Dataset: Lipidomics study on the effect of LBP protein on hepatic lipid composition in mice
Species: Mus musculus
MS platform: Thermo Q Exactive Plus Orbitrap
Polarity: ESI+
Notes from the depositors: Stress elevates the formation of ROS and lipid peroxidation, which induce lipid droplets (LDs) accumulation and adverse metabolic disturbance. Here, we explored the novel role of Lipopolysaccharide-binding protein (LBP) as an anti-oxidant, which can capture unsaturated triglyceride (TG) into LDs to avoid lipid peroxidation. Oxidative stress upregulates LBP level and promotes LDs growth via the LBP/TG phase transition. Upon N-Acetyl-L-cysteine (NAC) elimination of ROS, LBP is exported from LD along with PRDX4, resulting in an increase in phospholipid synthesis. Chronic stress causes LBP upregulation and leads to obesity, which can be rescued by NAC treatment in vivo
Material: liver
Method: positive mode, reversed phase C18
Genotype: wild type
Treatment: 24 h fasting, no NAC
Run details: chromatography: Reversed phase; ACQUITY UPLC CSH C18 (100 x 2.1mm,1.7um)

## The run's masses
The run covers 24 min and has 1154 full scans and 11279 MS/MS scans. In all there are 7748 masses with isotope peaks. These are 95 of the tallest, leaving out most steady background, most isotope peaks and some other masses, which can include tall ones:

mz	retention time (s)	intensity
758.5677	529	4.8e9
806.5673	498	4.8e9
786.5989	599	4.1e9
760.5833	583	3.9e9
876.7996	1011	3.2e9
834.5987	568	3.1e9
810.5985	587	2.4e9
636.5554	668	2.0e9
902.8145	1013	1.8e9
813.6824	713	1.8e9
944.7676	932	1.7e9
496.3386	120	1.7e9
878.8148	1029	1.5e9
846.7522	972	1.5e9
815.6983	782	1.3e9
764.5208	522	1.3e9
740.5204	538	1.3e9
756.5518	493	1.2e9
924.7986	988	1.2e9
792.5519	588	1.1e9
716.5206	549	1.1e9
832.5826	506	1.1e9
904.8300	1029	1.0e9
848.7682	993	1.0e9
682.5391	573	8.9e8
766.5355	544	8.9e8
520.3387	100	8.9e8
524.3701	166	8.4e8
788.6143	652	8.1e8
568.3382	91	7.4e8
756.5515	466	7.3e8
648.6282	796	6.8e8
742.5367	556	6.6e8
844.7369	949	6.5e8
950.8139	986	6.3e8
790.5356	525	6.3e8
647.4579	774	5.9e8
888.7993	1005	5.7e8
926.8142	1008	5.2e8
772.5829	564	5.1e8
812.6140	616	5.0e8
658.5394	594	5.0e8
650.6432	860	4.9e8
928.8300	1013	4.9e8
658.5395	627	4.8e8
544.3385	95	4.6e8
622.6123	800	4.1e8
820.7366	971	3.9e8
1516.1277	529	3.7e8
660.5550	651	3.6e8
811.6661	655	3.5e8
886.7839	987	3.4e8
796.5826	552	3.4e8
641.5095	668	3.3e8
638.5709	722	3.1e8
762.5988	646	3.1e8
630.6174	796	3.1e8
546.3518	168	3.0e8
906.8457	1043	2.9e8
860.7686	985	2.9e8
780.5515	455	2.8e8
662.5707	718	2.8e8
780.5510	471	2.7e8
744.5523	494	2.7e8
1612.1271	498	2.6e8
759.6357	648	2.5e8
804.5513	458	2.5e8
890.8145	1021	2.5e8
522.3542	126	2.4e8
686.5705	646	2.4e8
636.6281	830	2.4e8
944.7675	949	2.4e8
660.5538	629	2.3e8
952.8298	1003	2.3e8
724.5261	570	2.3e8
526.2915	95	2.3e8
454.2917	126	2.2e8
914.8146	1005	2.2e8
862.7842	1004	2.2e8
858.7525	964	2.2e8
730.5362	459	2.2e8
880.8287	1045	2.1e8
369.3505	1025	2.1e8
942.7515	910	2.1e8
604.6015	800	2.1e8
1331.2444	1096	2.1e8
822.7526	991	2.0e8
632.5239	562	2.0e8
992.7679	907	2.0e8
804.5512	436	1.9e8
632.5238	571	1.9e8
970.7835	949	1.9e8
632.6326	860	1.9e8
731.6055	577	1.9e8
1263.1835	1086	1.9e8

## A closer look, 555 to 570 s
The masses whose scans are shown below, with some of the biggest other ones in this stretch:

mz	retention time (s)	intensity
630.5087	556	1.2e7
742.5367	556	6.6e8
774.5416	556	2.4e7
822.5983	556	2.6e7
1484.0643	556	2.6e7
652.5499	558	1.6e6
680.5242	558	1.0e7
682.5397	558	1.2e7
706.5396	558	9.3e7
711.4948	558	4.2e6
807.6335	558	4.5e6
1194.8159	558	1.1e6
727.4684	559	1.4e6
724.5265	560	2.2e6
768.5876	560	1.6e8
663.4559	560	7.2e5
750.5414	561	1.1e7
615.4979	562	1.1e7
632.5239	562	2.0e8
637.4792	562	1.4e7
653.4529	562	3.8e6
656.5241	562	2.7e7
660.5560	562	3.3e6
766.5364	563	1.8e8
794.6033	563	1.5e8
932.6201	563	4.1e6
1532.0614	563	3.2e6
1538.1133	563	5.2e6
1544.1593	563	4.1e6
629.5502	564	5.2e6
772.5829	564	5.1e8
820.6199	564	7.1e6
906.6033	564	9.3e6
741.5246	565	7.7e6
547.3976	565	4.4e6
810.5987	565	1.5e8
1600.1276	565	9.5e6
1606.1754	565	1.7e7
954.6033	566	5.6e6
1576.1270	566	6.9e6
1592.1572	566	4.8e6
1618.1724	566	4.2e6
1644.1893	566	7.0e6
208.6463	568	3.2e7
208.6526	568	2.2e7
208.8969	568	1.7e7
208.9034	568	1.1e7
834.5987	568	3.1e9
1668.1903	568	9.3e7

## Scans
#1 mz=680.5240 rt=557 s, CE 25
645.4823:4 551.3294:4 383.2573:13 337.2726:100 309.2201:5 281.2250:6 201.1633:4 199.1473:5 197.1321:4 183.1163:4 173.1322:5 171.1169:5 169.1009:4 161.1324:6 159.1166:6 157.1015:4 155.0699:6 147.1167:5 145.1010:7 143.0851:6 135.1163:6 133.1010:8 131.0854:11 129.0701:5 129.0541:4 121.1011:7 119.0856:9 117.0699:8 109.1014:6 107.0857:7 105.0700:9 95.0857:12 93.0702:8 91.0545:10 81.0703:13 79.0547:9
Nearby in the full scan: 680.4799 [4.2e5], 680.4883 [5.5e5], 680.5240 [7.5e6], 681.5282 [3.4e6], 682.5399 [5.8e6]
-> Composition C43H70NO5+; not identified further. A better scan would help confirm this.

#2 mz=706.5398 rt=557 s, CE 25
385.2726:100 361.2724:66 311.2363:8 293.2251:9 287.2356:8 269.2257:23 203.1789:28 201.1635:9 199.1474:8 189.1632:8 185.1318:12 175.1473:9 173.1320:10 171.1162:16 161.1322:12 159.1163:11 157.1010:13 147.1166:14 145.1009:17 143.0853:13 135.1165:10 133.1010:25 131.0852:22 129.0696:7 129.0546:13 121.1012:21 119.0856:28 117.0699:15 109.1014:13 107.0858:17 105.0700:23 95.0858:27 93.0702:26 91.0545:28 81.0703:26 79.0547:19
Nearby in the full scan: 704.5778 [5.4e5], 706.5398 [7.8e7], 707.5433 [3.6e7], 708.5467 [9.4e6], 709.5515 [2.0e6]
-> Best ion formula, uncertain: C45H72NO5+.
Annotated peaks:
- 79.0547 = C6H7+
- 81.0703 = C6H9+
- 91.0545 = C7H7+
- 93.0702 = C7H9+
- 95.0858 = C7H11+
- 105.0700 = C8H9+
- 107.0858 = C8H11+
- 109.1014 = C8H13+
- 117.0699 = C9H9+
- 119.0856 = C9H11+
- 121.1012 = C9H13+
- 129.0546 = C6H9O3+
- 129.0696 = C10H9+
- 131.0852 = C10H11+
- 133.1010 = C10H13+
- 135.1165 = C10H15+
- 143.0853 = C11H11+
- 145.1009 = C11H13+
- 147.1166 = C11H15+
- 157.1010 = C12H13+
- 159.1163 = C12H15+
- 161.1322 = C12H17+
- 171.1162 = C13H15+
- 173.1320 = C13H17+
- 189.1632 = C14H21+
- 199.1474 = C15H19+
- 201.1635 = C15H21+
- 203.1789 = C15H23+
- 269.2257 = C20H29+
- 311.2363 = C22H31O+
- 385.2726 = C25H37O3+

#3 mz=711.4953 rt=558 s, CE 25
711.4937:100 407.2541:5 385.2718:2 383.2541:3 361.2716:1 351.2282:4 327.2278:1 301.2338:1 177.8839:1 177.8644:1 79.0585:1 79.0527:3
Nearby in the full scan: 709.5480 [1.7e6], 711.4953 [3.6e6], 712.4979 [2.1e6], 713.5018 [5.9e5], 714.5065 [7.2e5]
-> Comes out with scan 2, and together they fit one molecule, C45H68O5, as [M+NH4]+ there and [M+Na]+ here. That would make the ion C45H68NaO5+.

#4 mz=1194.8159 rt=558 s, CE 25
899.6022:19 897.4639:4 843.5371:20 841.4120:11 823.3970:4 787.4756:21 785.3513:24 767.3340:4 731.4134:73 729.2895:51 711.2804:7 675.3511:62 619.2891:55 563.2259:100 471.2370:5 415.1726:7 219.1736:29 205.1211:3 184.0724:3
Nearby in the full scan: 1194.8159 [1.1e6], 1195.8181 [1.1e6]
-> Best ion formula, uncertain: C73H112NO12+.
Annotated peaks:
- 471.2370 = C27H35O7+
- 675.3511 = C40H51O9+
- 729.2895 = C41H45O12+
- 731.4134 = C44H59O9+
- 785.3513 = C45H53O12+
- 787.4756 = C48H67O9+
- 899.6022 = C56H83O9+

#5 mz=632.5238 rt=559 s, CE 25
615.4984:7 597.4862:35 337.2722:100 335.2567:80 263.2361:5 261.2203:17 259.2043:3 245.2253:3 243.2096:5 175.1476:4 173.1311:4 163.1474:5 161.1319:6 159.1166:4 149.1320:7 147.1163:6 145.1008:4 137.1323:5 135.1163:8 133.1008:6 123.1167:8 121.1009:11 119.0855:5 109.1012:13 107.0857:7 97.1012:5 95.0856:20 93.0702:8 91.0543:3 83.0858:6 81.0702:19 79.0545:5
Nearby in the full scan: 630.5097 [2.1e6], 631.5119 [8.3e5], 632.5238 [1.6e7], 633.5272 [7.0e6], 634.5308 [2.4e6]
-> diacylglycerol; DG 18:2_18:3; C39H66O5; [M+NH4]+. Double-bond positions are not determined.
Annotated peaks:
- 79.0545 = C6H7+
- 81.0702 = C6H9+
- 83.0858 = C6H11+
- 93.0702 = C7H9+
- 95.0856 = C7H11+
- 97.1012 = C7H13+
- 107.0857 = C8H11+
- 109.1012 = C8H13+
- 119.0855 = C9H11+
- 121.1009 = C9H13+
- 123.1167 = C9H15+
- 133.1008 = C10H13+
- 135.1163 = C10H15+
- 137.1323 = C10H17+
- 147.1163 = C11H15+
- 149.1320 = C11H17+
- 161.1319 = C12H17+
- 163.1474 = C12H19+
- 597.4862 = C39H65O4+ (H2O + NH3 lost)
- 615.4984 = C39H67O5+ (NH3 lost)

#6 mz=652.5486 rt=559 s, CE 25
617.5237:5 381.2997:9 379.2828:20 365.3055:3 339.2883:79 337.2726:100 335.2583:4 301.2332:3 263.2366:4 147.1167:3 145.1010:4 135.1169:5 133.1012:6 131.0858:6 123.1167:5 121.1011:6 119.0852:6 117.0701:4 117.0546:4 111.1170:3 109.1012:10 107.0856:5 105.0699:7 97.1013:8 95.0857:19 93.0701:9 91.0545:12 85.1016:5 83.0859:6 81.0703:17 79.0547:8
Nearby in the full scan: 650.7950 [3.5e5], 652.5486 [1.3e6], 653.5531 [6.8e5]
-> Best ion formula, uncertain: C39H74NO6+.
Annotated peaks:
- 79.0547 = C6H7+
- 81.0703 = C6H9+
- 83.0859 = C6H11+
- 85.1016 = C6H13+
- 91.0545 = C7H7+
- 93.0701 = C7H9+
- 95.0857 = C7H11+
- 97.1013 = C7H13+
- 105.0699 = C8H9+
- 107.0856 = C8H11+
- 109.1012 = C8H13+
- 117.0546 = C5H9O3+
- 117.0701 = C9H9+
- 119.0852 = C9H11+
- 121.1011 = C9H13+
- 123.1167 = C9H15+
- 131.0858 = C10H11+
- 133.1012 = C10H13+
- 135.1169 = C10H15+
- 335.2583 = C21H35O3+
- 337.2726 = C21H37O3+
- 339.2883 = C21H39O3+
- 381.2997 = C23H41O4+

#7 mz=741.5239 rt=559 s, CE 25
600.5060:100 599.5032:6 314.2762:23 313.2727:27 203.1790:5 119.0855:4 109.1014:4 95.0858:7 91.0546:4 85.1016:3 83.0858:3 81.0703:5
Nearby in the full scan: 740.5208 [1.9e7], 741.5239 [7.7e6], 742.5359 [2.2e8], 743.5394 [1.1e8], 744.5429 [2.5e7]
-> Composition C41H75NO8P+; not identified further. Class: Glycerophospholipids. What was isolated is the M+1 isotope of that ion.

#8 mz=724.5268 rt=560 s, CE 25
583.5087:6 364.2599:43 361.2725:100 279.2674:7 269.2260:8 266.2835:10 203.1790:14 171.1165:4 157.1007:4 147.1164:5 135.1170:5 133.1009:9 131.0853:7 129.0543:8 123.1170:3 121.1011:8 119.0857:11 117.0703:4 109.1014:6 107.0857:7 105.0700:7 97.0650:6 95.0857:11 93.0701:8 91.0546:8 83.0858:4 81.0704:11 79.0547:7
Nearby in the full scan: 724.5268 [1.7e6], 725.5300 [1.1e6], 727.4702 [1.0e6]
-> Composition C41H75NO7P+; not identified further. Class: Glycerophospholipids.
Annotated peaks:
- 79.0547 = C6H7+
- 81.0704 = C6H9+
- 83.0858 = C6H11+
- 91.0546 = C7H7+
- 93.0701 = C7H9+
- 95.0857 = C7H11+
- 97.0650 = C6H9O+
- 105.0700 = C8H9+
- 107.0857 = C8H11+
- 109.1014 = C8H13+
- 119.0857 = C9H11+
- 121.1011 = C9H13+
- 129.0543 = C6H9O3+
- 131.0853 = C10H11+
- 133.1009 = C10H13+
- 135.1170 = C10H15+
- 147.1164 = C11H15+
- 203.1790 = C15H23+
- 266.2835 = C18H36N+
- 269.2260 = C20H29+
- 279.2674 = C19H35O+
- 364.2599 = C22H36O4+•
- 583.5087 = C39H67O3+ (C2H8NO4P lost)

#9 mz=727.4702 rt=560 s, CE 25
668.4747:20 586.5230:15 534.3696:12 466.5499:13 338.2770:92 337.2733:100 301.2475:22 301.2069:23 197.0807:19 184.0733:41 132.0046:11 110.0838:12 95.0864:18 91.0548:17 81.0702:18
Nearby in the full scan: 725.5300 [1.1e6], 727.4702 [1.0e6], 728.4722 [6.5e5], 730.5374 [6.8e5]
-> Appears at about the same time as scan 2, and the two masses fit one molecule, C45H68O5, as [M+NH4]+ there and [M+K]+ here. Going by this scan only: Low-mass fragments fit 95.0864 C7H11+, 91.0548 C7H7+, 81.0702 C6H9+. Often a marker: 91.0548 (benzyl or tropylium); isomers are possible.

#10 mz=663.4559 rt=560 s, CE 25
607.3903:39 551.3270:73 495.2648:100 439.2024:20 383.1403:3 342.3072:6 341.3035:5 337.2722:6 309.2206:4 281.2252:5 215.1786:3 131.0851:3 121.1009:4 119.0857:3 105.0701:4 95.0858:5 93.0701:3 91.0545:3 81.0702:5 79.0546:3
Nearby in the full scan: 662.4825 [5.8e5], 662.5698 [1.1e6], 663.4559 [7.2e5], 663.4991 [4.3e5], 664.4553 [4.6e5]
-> [M+H]+ of C42H63O4P; best candidate, uncertain: Tris(2,4-di-tert-butylphenyl)phosphate, CC(C)(C)c1ccc(OP(=O)(Oc2ccc(C(C)(C)C)cc2C(C)(C)C)Oc2ccc(C(C)(C)C)cc2C(C)(C)C)c(C(C)(C)C)c1. Class: Organic phosphoric acids and derivatives.
Candidates for C42H63O4P [M+H]+, with the chance of each:
- Tris(2,4-di-tert-butylphenyl)phosphate, CC(C)(C)c1ccc(OP(=O)(Oc2ccc(C(C)(C)C)cc2C(C)(C)C)Oc2ccc(C(C)(C)C)cc2C(C)(C)C)c(C(C)(C)C)c1 (52%)
- tris(3,5-ditert-butylphenyl) phosphate, CC(C)(C)c1cc(OP(=O)(Oc2cc(C(C)(C)C)cc(C(C)(C)C)c2)Oc2cc(C(C)(C)C)cc(C(C)(C)C)c2)cc(C(C)(C)C)c1 (4%)
- something else (44%)
Annotated peaks:
- 81.0702 = C6H9+
- 95.0858 = C7H11+
- 105.0701 = C8H9+
- 281.2252 = C14H34O3P+
- 439.2024 = C26H32O4P+
- 495.2648 = C30H40O4P+ (C12H24 lost)
- 551.3270 = C34H48O4P+ (C8H16 lost)
- 607.3903 = C38H56O4P+ (C4H8 lost)

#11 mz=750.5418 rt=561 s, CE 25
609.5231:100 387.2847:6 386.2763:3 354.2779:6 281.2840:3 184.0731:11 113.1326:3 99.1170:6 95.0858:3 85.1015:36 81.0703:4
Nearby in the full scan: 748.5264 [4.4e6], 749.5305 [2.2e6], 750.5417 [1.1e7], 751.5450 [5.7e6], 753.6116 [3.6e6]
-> Composition C43H77NO7P+; not identified further.

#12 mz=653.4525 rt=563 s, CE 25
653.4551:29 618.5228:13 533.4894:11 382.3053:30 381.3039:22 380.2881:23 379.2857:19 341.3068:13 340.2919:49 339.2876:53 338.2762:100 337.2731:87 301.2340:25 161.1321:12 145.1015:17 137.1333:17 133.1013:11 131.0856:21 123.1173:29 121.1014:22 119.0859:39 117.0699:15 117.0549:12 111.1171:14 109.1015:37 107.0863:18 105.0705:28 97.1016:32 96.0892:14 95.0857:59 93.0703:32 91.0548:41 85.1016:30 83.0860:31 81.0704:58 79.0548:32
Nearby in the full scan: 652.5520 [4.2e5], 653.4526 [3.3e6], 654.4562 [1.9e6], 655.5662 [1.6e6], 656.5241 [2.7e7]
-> Elutes with scan 5, and together they fit one molecule, C39H66O5, as [M+NH4]+ there and [M+K]+ here. The ion is then C39H66KO5+.
Annotated peaks:
- 79.0548 = C6H7+
- 81.0704 = C6H9+
- 83.0860 = C6H11+
- 85.1016 = C6H13+
- 91.0548 = C7H7+
- 93.0703 = C7H9+
- 95.0857 = C7H11+
- 97.1016 = C7H13+
- 105.0705 = C8H9+
- 107.0863 = C8H11+
- 109.1015 = C8H13+
- 111.1171 = C8H15+
- 117.0549 = C5H9O3+
- 117.0699 = C9H9+
- 119.0859 = C9H11+
- 121.1014 = C9H13+
- 123.1173 = C9H15+
- 131.0856 = C10H11+
- 133.1013 = C10H13+
- 137.1333 = C10H17+
- 145.1015 = C11H13+
- 161.1321 = C12H17+
- 337.2731 = C21H37O3+
- 341.3068 = C21H41O3+
- 379.2857 = C23H39O4+
- 653.4551 = precursor

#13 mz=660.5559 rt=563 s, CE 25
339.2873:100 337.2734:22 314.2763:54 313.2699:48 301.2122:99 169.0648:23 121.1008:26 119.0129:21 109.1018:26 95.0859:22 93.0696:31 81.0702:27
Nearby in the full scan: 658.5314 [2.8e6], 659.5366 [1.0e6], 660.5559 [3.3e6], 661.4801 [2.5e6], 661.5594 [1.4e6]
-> Best ion formula, uncertain: C41H74NO5+.

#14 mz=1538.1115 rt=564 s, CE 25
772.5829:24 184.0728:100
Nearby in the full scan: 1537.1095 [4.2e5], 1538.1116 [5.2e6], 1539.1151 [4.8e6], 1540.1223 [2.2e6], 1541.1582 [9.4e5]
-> Lipid PC 34:2 (C42H80NO8P, [2M+Na]+); chains and positions are not fixed. This ion alone may not settle the call.

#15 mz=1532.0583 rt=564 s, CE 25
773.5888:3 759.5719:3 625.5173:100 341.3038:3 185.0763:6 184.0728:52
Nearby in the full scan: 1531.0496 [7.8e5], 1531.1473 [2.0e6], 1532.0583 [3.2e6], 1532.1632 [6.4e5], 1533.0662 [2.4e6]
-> Best ion formula, uncertain: C86H153N2O16P2+. This ion alone may not settle the call. Some main peaks are unassigned, so the spectrum may be mixed.

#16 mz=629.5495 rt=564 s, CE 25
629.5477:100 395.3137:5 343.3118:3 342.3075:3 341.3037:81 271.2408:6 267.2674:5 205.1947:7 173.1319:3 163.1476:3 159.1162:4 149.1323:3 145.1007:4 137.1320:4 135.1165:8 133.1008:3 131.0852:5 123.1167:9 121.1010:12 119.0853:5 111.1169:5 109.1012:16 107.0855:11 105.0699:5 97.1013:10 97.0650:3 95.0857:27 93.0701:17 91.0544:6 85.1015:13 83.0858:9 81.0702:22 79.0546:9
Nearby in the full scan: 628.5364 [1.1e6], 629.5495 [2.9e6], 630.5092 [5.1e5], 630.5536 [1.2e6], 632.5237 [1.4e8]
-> Best ion formula, uncertain: C41H73O4+.
Annotated peaks:
- 79.0546 = C6H7+
- 81.0702 = C6H9+
- 83.0858 = C6H11+
- 85.1015 = C6H13+
- 91.0544 = C7H7+
- 93.0701 = C7H9+
- 95.0857 = C7H11+
- 97.0650 = C6H9O+
- 97.1013 = C7H13+
- 105.0699 = C8H9+
- 107.0855 = C8H11+
- 109.1012 = C8H13+
- 111.1169 = C8H15+
- 119.0853 = C9H11+
- 121.1010 = C9H13+
- 123.1167 = C9H15+
- 131.0852 = C10H11+
- 133.1008 = C10H13+
- 135.1165 = C10H15+
- 137.1320 = C10H17+
- 145.1007 = C11H13+
- 159.1162 = C12H15+
- 205.1947 = C15H25+
- 629.5477 = precursor

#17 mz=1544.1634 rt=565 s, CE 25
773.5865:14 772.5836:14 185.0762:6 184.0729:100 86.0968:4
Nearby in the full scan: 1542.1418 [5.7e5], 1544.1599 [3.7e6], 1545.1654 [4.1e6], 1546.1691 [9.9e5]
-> Best ion formula, uncertain: C86H165N2O16P2+.
Annotated peaks:
- 184.0729 = C5H15NO4P+

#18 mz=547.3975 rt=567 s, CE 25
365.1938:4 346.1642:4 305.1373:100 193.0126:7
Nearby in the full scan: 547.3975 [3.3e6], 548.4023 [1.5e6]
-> Composition C33H55O6+; not identified further.

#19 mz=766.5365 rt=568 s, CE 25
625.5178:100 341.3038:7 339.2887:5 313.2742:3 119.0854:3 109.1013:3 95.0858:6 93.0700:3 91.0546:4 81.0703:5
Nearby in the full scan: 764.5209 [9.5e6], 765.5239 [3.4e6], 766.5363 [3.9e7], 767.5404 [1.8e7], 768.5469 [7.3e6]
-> Lipid: PE 38:5 (C43H76NO8P, [M+H]+).
Annotated peaks:
- 81.0703 = C6H9+
- 91.0546 = C7H7+
- 95.0858 = C7H11+
- 339.2887 = C21H39O3+

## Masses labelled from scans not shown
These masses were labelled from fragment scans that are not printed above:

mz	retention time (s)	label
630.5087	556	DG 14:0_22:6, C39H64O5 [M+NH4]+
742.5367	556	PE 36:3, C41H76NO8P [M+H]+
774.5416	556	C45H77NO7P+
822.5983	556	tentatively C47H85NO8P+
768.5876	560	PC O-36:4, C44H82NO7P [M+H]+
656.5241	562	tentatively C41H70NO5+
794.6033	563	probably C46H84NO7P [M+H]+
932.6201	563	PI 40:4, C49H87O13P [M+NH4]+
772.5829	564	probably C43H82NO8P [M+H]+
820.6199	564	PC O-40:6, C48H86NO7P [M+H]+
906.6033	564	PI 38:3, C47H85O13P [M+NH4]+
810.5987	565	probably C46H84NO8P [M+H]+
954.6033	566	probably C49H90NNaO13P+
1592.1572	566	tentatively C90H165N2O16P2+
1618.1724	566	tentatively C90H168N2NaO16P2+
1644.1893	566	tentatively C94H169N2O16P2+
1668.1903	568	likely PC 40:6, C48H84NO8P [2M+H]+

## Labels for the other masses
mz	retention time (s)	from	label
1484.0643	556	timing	probably [2M+H]+ of the molecule that gives 742.5367 (PE 36:3)
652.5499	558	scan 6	tentatively C39H74NO6+
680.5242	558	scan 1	probably C43H70NO5+
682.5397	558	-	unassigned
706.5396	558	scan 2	tentatively C45H72NO5+, which with 711.4948 and 727.4684 fits [M+NH4]+ of C45H68O5
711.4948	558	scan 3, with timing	probably [M+Na]+ of the molecule that gives 706.5396 (tentatively C45H68O5)
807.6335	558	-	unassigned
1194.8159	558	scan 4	tentatively C73H112NO12+
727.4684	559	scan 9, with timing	probably [M+K]+ of the molecule that gives 706.5396 (tentatively C45H68O5)
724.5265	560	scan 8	C41H75NO7P+
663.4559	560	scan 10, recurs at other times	tentatively Tris(2,4-di-tert-butylphenyl)phosphate, C42H63O4P [M+H]+, usually a lab contaminant (perhaps background, or a peak's tail)
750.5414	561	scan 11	probably C43H77NO7P+
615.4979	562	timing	probably [M+H]+ of the molecule that gives 632.5239 (DG 18:2_18:3)
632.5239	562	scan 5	DG 18:2_18:3, C39H66O5 [M+NH4]+
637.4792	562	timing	probably [M+Na]+ of the molecule that gives 632.5239 (DG 18:2_18:3)
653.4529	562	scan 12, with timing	probably [M+K]+ of the molecule that gives 632.5239 (DG 18:2_18:3)
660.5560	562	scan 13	tentatively C41H74NO5+
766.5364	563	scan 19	PE 38:5, C43H76NO8P [M+H]+
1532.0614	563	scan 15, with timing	probably [2M+H]+ of the molecule that gives 766.5364 (PE 38:5)
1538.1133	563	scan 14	likely PC 34:2, C42H80NO8P [2M+Na]+
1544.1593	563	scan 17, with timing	probably [2M+H]+ of the molecule that gives 772.5829 (C43H82NO8P)
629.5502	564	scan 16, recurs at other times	tentatively C41H73O4+ (perhaps background, or a peak's tail)
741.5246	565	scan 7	perhaps an isotope peak of C41H75NO8P+
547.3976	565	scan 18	probably C33H55O6+
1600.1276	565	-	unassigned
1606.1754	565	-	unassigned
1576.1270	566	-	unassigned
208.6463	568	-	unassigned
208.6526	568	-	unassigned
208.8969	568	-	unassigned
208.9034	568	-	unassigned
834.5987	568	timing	probably [M+H]+ of the molecule that gives 1668.1903 (likely PC 40:6)

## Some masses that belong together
- At 556 s, 2 masses probably come from one molecule, PE 36:3 (C41H76NO8P): 742.5367 [M+H]+ and 1484.0643 [2M+H]+.
- At 558 s, 3 masses probably come from one molecule, C45H68O5: 706.5396 [M+NH4]+, 711.4948 [M+Na]+ and 727.4684 [M+K]+.
- At 562 s, 4 masses probably come from one molecule, DG 18:2_18:3 (C39H66O5): 632.5239 [M+NH4]+, 615.4979 [M+H]+, 637.4792 [M+Na]+ and 653.4529 [M+K]+.
- At 563 s, 2 masses probably come from one molecule, PE 38:5 (C43H76NO8P): 766.5364 [M+H]+ and 1532.0614 [2M+H]+.
- At 564 s, 2 masses probably come from one molecule, C43H82NO8P: 772.5829 [M+H]+ and 1544.1593 [2M+H]+.
- At 568 s, 2 masses probably come from one molecule, likely PC 40:6 (C48H84NO8P): 1668.1903 [2M+H]+ and 834.5987 [M+H]+.